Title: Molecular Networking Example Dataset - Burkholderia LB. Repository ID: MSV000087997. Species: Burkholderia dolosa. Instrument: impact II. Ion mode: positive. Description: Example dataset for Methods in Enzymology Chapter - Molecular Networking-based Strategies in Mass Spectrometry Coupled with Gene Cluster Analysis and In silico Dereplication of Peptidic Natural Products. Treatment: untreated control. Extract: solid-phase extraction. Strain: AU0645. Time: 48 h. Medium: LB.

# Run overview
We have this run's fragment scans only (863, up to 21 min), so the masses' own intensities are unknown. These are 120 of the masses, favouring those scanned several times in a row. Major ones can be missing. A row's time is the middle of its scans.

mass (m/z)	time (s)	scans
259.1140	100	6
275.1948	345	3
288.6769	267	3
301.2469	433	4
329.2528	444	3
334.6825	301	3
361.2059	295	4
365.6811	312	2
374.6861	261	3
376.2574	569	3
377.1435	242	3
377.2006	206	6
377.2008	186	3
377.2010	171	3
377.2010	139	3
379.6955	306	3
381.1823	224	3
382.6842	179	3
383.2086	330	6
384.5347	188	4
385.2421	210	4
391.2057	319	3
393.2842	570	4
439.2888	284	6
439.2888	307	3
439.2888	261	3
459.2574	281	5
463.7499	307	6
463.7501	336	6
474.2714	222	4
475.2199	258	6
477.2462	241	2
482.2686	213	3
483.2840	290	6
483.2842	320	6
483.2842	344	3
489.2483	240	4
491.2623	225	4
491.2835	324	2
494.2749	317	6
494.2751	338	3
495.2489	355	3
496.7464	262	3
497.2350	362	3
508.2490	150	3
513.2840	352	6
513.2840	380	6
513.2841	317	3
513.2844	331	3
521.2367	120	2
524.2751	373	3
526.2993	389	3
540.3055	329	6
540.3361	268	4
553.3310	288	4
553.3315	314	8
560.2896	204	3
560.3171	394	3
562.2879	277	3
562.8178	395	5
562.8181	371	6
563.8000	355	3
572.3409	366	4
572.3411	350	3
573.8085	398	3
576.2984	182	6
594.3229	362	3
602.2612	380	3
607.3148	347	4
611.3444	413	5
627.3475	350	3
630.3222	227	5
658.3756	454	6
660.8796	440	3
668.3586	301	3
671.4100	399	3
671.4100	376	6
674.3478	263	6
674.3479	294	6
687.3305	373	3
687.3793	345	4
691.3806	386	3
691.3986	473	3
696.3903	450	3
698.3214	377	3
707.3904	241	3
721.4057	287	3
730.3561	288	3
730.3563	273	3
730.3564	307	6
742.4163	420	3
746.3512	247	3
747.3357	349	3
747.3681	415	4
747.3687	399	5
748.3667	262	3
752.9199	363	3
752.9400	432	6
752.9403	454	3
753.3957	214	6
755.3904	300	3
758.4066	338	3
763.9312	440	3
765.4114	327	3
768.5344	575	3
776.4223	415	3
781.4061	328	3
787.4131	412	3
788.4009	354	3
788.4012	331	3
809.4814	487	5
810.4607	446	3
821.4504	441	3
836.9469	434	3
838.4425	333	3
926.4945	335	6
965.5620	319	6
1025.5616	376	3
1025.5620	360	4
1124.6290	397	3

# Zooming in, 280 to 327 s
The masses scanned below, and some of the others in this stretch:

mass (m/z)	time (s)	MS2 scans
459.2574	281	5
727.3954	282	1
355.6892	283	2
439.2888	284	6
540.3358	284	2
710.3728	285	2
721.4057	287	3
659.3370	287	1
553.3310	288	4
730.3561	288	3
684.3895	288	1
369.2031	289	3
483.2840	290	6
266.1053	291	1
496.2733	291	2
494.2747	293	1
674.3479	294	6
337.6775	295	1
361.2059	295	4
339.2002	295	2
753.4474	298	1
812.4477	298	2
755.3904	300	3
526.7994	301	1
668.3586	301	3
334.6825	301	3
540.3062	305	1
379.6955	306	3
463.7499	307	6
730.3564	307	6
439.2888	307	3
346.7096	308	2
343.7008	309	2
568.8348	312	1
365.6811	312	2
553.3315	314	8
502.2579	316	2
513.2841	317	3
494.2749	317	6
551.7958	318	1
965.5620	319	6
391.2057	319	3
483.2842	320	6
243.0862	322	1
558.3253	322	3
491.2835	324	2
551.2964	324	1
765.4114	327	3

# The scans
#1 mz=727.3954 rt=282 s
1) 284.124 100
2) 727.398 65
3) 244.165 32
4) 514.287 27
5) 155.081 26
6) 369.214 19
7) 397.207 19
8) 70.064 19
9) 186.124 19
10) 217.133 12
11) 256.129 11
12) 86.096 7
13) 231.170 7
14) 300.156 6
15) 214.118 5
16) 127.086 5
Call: Likely formula C32H54N8O11 ([M+H]+, ion C32H55N8O11+). Likely class: Carboxylic acids and derivatives.
Chance of each structure for C32H54N8O11 [M+H]+:
  CCC(C)C(NC(=O)C(CCC(=O)O)NC(=O)CNC(=O)C1CCCN1C(=O)C(NC(=O)C(N)CC(N)=O)C(C)C)C(=O)NC(C(=O)O)C(C)C (in silico): 8%
  CC(C)CC(NC(=O)C(CCC(=O)O)NC(=O)CNC(=O)C1CCCN1C(=O)C(NC(=O)C(N)CC(N)=O)C(C)C)C(=O)NC(C(=O)O)C(C)C (in silico): 3%
  other: 89%
Assigned peaks:
  727.398: precursor
  244.165: C11H22N3O3+
  231.170: C11H23N2O3+
  217.133: C13H17N2O+
  214.118: C9H16N3O3+
  186.124: C8H16N3O2+
  155.081: C7H11N2O2+
  127.086: C6H11N2O+
  86.096: C5H12N+
  70.064: C4H8N+

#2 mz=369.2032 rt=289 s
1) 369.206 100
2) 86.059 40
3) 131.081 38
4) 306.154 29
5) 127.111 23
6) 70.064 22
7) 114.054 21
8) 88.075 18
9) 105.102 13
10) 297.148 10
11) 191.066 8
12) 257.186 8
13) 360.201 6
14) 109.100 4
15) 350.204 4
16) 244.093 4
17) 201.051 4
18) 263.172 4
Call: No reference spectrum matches. No formula scored well. Small ions: 105.102 C4H13N2O+, 88.075 C4H10NO+, 86.059 C4H8NO+, 70.064 C4H8N+.

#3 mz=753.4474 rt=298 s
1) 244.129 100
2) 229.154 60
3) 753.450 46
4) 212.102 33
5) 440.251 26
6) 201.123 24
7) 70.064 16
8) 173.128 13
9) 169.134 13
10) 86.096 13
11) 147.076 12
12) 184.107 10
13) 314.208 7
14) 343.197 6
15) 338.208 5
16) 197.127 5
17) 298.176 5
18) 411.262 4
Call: Likely formula C35H60N8O10 ([M+H]+, ion C35H61N8O10+).
Assigned peaks:
  753.450: precursor
  229.154: C11H21N2O3+
  212.102: C9H14N3O3+
  201.123: C9H17N2O3+
  184.107: C8H14N3O2+
  173.128: C8H17N2O2+
  169.134: C9H17N2O+
  147.076: C5H11N2O3+
  86.096: C5H12N+
  70.064: C4H8N+

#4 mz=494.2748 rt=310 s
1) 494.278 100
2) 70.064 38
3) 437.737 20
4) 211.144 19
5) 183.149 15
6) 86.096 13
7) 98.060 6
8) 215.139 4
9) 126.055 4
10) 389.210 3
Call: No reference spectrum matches. No formula scored well. Small ions: 86.096 C5H12N+, 70.064 C4H8N+.

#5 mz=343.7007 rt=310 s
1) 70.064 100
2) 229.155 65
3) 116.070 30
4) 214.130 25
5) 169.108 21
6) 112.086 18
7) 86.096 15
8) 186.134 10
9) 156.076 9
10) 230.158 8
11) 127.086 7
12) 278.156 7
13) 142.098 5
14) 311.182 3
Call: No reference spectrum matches. No formula scored well. Small ions: 116.070 C5H10NO2+, 86.096 C5H12N+, 70.064 C4H8N+.

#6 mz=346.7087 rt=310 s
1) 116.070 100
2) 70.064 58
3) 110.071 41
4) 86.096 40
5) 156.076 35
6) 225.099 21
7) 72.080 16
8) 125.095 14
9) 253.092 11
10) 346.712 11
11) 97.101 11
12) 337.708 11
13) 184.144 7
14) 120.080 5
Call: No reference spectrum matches. No formula scored well. Small ions: 116.070 C5H10NO2+, 97.101 C7H13+, 86.096 C5H12N+, 72.080 C4H10N+, 70.064 C4H8N+.

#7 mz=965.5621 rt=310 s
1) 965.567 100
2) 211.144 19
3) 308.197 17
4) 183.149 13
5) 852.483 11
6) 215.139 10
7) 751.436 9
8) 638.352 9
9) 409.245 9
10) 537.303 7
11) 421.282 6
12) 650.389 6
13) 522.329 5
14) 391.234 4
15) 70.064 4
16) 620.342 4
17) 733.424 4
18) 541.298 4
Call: [M+H]+ of C45H76N10O13; a weak lead is CCC(C)C(N)C(=O)N1CCCC1C(=O)N1CCCC1C(=O)NC(CC(C)C)C(=O)NC(C(=O)NC(CCC(N)=O)C(=O)NC(C(=O)N1CCCC1C(=O)NC(C(=O)O)C(C)C)C(C)O)C(C)O or something close to it. Likely class: Polypeptides.
Assigned peaks:
  965.567: precursor
  215.139: C10H19N2O3+
  211.144: C11H19N2O2+
  183.149: C10H19N2O+
  70.064: C4H8N+

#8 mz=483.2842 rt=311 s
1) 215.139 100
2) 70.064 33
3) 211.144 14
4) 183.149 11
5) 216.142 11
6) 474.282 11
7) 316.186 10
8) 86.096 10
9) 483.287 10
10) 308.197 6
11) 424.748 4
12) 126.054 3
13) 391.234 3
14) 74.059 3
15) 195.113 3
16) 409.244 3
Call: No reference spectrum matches. No formula scored well. Small ions: 86.096 C5H12N+, 70.064 C4H8N+.

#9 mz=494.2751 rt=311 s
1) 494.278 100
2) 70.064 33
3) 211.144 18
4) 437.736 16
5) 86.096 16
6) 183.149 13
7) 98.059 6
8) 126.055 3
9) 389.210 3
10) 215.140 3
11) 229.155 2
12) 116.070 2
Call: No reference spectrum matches. No formula scored well. Small ions: 116.070 C5H10NO2+, 86.096 C5H12N+, 70.064 C4H8N+.

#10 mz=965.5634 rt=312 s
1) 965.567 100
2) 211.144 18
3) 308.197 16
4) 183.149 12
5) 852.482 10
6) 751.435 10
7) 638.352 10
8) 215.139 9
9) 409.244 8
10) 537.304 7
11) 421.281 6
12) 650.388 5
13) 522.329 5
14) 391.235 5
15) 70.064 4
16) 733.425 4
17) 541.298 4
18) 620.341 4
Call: [M+H]+ of C45H76N10O13; a weak lead is CCC(C)C(N)C(=O)N1CCCC1C(=O)N1CCCC1C(=O)NC(CC(C)C)C(=O)NC(C(=O)NC(CCC(N)=O)C(=O)NC(C(=O)N1CCCC1C(=O)NC(C(=O)O)C(C)C)C(C)O)C(C)O or something close to it. Likely class: Polypeptides.
Assigned peaks:
  965.567: precursor
  215.139: C10H19N2O3+
  211.144: C11H19N2O2+
  183.149: C10H19N2O+
  70.064: C4H8N+

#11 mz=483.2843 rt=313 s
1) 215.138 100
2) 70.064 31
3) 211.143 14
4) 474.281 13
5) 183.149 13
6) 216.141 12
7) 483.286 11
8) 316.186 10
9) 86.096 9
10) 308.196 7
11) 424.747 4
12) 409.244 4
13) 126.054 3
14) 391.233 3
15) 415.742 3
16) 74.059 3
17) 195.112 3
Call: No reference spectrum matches. No formula scored well. Small ions: 86.096 C5H12N+, 70.064 C4H8N+.

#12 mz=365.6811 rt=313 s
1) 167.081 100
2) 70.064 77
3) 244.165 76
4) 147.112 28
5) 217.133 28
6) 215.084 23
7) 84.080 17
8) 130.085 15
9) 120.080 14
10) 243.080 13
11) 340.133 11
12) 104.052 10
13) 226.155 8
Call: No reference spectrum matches. No formula scored well. Small ions: 84.080 C5H10N+, 70.064 C4H8N+.

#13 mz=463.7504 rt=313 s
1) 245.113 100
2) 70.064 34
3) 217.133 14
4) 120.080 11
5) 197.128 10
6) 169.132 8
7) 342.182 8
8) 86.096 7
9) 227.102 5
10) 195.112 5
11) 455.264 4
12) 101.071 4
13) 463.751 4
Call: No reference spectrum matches. No formula scored well. Small ions: 86.096 C5H12N+, 70.064 C4H8N+.

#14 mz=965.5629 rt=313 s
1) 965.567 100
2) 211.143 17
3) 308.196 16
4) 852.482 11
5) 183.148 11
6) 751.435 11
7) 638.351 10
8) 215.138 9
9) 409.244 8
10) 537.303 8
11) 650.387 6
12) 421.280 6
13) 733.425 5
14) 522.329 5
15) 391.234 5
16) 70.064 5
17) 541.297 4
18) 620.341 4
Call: [M+H]+ of C45H76N10O13; a weak lead is CCC(C)C(N)C(=O)N1CCCC1C(=O)N1CCCC1C(=O)NC(CC(C)C)C(=O)NC(C(=O)NC(CCC(N)=O)C(=O)NC(C(=O)N1CCCC1C(=O)NC(C(=O)O)C(C)C)C(C)O)C(C)O or something close to it. Likely class: Polypeptides.
Assigned peaks:
  965.567: precursor
  215.138: C10H19N2O3+
  211.143: C11H19N2O2+
  183.148: C10H19N2O+
  70.064: C4H8N+

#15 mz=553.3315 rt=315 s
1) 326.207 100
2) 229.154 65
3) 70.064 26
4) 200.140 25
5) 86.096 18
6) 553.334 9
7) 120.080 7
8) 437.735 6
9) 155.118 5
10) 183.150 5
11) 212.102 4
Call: [M+H]+ of C26H44N6O7; a weak lead is CCC(C)C(NC(=O)C(N)CC(N)=O)C(=O)N1CCCC1C(=O)N1CCCC1C(=O)NC(CC(C)C)C(=O)O or something close to it. Likely class: Polypeptides. This scan alone may not settle the call.
Assigned peaks:
  553.334: precursor
  326.207: C16H28N3O4+
  229.154: C11H21N2O3+
  212.102: C9H14N3O3+
  200.140: C9H18N3O2+
  183.150: C10H19N2O+
  155.118: C8H15N2O+
  120.080: C8H10N+
  86.096: C5H12N+
  70.064: C4H8N+

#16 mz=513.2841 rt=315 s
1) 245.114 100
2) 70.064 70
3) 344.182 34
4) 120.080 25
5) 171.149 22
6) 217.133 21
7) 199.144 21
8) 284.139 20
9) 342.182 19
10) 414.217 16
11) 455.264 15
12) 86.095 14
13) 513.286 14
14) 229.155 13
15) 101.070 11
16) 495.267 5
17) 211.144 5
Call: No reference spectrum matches. No formula scored well. Small ions: 101.070 C4H9N2O+, 86.095 C5H12N+, 70.064 C4H8N+.

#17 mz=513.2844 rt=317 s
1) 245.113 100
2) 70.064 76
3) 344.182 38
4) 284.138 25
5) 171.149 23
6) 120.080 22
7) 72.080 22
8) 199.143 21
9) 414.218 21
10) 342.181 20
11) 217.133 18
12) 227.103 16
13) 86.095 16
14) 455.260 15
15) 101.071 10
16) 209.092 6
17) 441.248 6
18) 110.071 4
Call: Best ion formula, uncertain: C26H37N6O5+. This spectrum alone may not be enough to confirm it.
Chance of each structure for C26H36N6O5 [M+H]+:
  Angiotensin I/II (5-8), CCC(C)C(N)C(=O)NC(Cc1cnc[nH]1)C(=O)N1CCCC1C(=O)NC(Cc1ccccc1)C(=O)O: 29%
  CC(C)CC(N)C(=O)NC(Cc1cnc[nH]1)C(=O)N1CCCC1C(=O)NC(Cc1ccccc1)C(=O)O (in silico): 3%
  other: 68%
Assigned peaks:
  455.260: C25H35N4O4+ (loss of CH2N2O)
  441.248: C24H33N4O4+ (loss of C2H4N2O)
  344.182: C20H26NO4+
  284.138: C16H18N3O2+
  217.133: C13H17N2O+
  209.092: C10H13N2O3+
  199.143: C10H19N2O2+
  171.149: C9H19N2O+
  120.080: C8H10N+
  110.071: C5H8N3+
  101.071: C4H9N2O+
  86.095: C5H12N+
  72.080: C4H10N+
  70.064: C4H8N+

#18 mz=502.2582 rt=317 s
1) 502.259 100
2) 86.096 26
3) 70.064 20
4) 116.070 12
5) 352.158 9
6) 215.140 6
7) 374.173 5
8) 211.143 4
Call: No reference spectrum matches. No formula scored well. Small ions: 116.070 C5H10NO2+, 86.096 C5H12N+, 70.064 C4H8N+.

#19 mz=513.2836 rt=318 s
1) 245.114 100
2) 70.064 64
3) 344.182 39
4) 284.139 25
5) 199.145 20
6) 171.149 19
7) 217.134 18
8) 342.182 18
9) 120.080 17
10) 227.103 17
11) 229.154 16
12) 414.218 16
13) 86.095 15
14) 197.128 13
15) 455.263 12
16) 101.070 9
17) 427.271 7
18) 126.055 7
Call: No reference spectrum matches. No formula scored well. Small ions: 101.070 C4H9N2O+, 86.095 C5H12N+, 70.064 C4H8N+.

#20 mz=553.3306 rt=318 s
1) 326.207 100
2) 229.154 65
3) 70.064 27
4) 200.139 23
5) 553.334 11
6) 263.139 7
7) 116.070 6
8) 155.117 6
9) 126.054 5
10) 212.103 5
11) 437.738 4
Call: [M+H]+ of C26H44N6O7; a weak lead is CCC(C)C(NC(=O)C(N)CC(N)=O)C(=O)N1CCCC1C(=O)N1CCCC1C(=O)NC(CC(C)C)C(=O)O or something close to it. This scan alone may not settle the call.
Chance of each structure for C26H44N6O7 [M+H]+:
  CCC(C)C(NC(=O)C(N)CC(N)=O)C(=O)N1CCCC1C(=O)N1CCCC1C(=O)NC(CC(C)C)C(=O)O: 28%
  CCC(C)C(NC(=O)C1CCCN1C(=O)C1CCCN1C(=O)C(NC(=O)C(N)CC(N)=O)C(C)CC)C(=O)O (in silico): 8%
  other: 64%
Assigned peaks:
  553.334: precursor
  326.207: C16H28N3O4+
  263.139: C14H19N2O3+
  229.154: C11H21N2O3+
  212.103: C9H14N3O3+
  200.139: C9H18N3O2+
  155.117: C8H15N2O+
  126.054: C6H8NO2+
  116.070: C5H10NO2+
  70.064: C4H8N+

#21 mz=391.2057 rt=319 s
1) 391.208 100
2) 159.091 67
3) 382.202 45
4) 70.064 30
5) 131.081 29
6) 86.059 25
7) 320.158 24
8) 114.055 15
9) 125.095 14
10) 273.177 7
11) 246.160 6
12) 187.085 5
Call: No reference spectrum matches. No formula scored well. Small ions: 86.059 C4H8NO+, 70.064 C4H8N+.

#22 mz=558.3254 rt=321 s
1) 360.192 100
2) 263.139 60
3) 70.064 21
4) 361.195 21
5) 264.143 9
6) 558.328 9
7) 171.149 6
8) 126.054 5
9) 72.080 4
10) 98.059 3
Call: Likely CC(C)C(N)C(=O)NC(C(=O)N1CCCC1C(=O)N1CCCC1C(=O)NC(Cc1ccccc1)C(=O)O)C(C)C or a close isomer (C29H43N5O6, [M+H]+). Likely class: Polypeptides.
Assigned peaks:
  558.328: precursor
  360.192: C19H26N3O4+
  263.139: C14H19N2O3+
  171.149: C9H19N2O+
  126.054: C6H8NO2+
  70.064: C4H8N+

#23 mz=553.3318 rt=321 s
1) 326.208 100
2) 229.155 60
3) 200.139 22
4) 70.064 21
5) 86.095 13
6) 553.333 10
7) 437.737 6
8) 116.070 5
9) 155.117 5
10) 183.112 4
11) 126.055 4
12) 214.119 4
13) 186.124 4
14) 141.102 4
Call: [M+H]+ of C26H44N6O7; a weak lead is CCC(C)C(NC(=O)C(N)CC(N)=O)C(=O)N1CCCC1C(=O)N1CCCC1C(=O)NC(CC(C)C)C(=O)O or something close to it. Likely class: Polypeptides. This scan alone may not settle the call.
Chance of each structure for C26H44N6O7 [M+H]+:
  CCC(C)C(NC(=O)C(N)CC(N)=O)C(=O)N1CCCC1C(=O)N1CCCC1C(=O)NC(CC(C)C)C(=O)O: 28%
  CCC(C)C(NC(=O)C1CCCN1C(=O)C1CCCN1C(=O)C(NC(=O)C(N)CC(N)=O)C(C)CC)C(=O)O (in silico): 8%
  other: 64%
Assigned peaks:
  553.333: precursor
  229.155: C11H21N2O3+
  200.139: C9H18N3O2+
  183.112: C9H15N2O2+
  155.117: C8H15N2O+
  126.055: C6H8NO2+
  116.070: C5H10NO2+
  86.095: C5H12N+
  70.064: C4H8N+

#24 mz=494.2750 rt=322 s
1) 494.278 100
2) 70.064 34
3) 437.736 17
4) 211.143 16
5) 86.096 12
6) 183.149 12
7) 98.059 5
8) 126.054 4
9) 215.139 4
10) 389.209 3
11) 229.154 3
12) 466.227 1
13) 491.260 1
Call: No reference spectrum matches. No formula scored well. Small ions: 86.096 C5H12N+, 70.064 C4H8N+.

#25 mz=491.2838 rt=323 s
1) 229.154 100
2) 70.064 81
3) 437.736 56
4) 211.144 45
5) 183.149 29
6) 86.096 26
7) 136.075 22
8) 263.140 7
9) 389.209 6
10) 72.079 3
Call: Best ion formula, uncertain: C25H39N4O6+.
Assigned peaks:
  263.140: C14H19N2O3+
  229.154: C11H21N2O3+
  211.144: C11H19N2O2+
  183.149: C10H19N2O+
  136.075: C8H10NO+
  86.096: C5H12N+
  70.064: C4H8N+

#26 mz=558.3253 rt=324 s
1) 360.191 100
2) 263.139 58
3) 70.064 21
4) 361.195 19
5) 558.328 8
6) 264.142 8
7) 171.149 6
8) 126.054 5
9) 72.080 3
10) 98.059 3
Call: Likely CC(C)C(N)C(=O)NC(C(=O)N1CCCC1C(=O)N1CCCC1C(=O)NC(Cc1ccccc1)C(=O)O)C(C)C or a close isomer (C29H43N5O6, [M+H]+). Likely class: Polypeptides.
Assigned peaks:
  558.328: precursor
  360.191: C19H26N3O4+
  263.139: C14H19N2O3+
  171.149: C9H19N2O+
  126.054: C6H8NO2+
  70.064: C4H8N+

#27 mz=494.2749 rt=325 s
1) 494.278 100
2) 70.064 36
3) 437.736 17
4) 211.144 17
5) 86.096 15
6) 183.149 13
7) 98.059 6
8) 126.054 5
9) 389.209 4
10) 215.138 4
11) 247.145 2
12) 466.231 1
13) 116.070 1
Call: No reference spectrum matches. No formula scored well. Small ions: 86.096 C5H12N+, 70.064 C4H8N+.

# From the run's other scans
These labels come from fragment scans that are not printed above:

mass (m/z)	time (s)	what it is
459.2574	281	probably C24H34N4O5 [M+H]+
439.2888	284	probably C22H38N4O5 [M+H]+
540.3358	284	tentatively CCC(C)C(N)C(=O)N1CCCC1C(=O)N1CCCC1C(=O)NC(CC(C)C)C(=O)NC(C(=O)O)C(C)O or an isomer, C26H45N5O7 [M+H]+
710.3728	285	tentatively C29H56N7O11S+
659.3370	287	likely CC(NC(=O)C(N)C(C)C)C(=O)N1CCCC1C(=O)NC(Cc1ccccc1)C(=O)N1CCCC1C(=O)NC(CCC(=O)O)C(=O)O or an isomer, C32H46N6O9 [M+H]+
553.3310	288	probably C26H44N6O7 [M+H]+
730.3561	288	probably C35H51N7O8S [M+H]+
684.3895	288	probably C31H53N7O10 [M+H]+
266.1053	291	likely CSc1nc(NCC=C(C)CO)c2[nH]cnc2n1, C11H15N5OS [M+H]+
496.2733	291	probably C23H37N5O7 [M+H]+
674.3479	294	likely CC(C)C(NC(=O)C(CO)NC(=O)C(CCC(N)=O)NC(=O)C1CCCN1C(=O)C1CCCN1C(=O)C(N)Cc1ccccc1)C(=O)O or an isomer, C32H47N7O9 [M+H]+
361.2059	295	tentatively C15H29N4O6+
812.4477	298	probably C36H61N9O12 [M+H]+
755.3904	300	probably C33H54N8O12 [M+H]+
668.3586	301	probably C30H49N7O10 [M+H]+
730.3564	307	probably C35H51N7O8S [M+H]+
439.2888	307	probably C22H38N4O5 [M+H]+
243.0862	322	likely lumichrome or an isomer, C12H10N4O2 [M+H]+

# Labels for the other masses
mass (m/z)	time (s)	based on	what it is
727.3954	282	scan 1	probably C32H54N8O11 [M+H]+
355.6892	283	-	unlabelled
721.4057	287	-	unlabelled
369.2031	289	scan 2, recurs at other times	unlabelled (perhaps background, or a peak's tail)
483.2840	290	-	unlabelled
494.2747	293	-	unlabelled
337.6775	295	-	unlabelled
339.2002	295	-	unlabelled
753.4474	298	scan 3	probably C35H60N8O10 [M+H]+
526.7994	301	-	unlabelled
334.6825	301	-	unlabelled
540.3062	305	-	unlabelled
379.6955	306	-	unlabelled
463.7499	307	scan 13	unlabelled
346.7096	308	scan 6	unlabelled
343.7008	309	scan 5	unlabelled
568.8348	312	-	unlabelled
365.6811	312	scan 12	unlabelled
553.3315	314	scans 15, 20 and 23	tentatively CCC(C)C(NC(=O)C(N)CC(N)=O)C(=O)N1CCCC1C(=O)N1CCCC1C(=O)NC(CC(C)C)C(=O)O or an isomer, C26H44N6O7 [M+H]+
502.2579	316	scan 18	unlabelled
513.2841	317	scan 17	tentatively C26H37N6O5+
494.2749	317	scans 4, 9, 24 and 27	unlabelled
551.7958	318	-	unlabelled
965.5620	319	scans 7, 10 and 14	tentatively CCC(C)C(N)C(=O)N1CCCC1C(=O)N1CCCC1C(=O)NC(CC(C)C)C(=O)NC(C(=O)NC(CCC(N)=O)C(=O)NC(C(=O)N1CCCC1C(=O)NC(C(=O)O)C(C)C)C(C)O)C(C)O or an isomer, C45H76N10O13 [M+H]+
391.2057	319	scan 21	unlabelled
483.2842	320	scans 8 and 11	unlabelled
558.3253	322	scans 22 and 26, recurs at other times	likely CC(C)C(N)C(=O)NC(C(=O)N1CCCC1C(=O)N1CCCC1C(=O)NC(Cc1ccccc1)C(=O)O)C(C)C or an isomer, C29H43N5O6 [M+H]+ (perhaps background, or a peak's tail)
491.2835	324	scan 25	tentatively C25H39N4O6+
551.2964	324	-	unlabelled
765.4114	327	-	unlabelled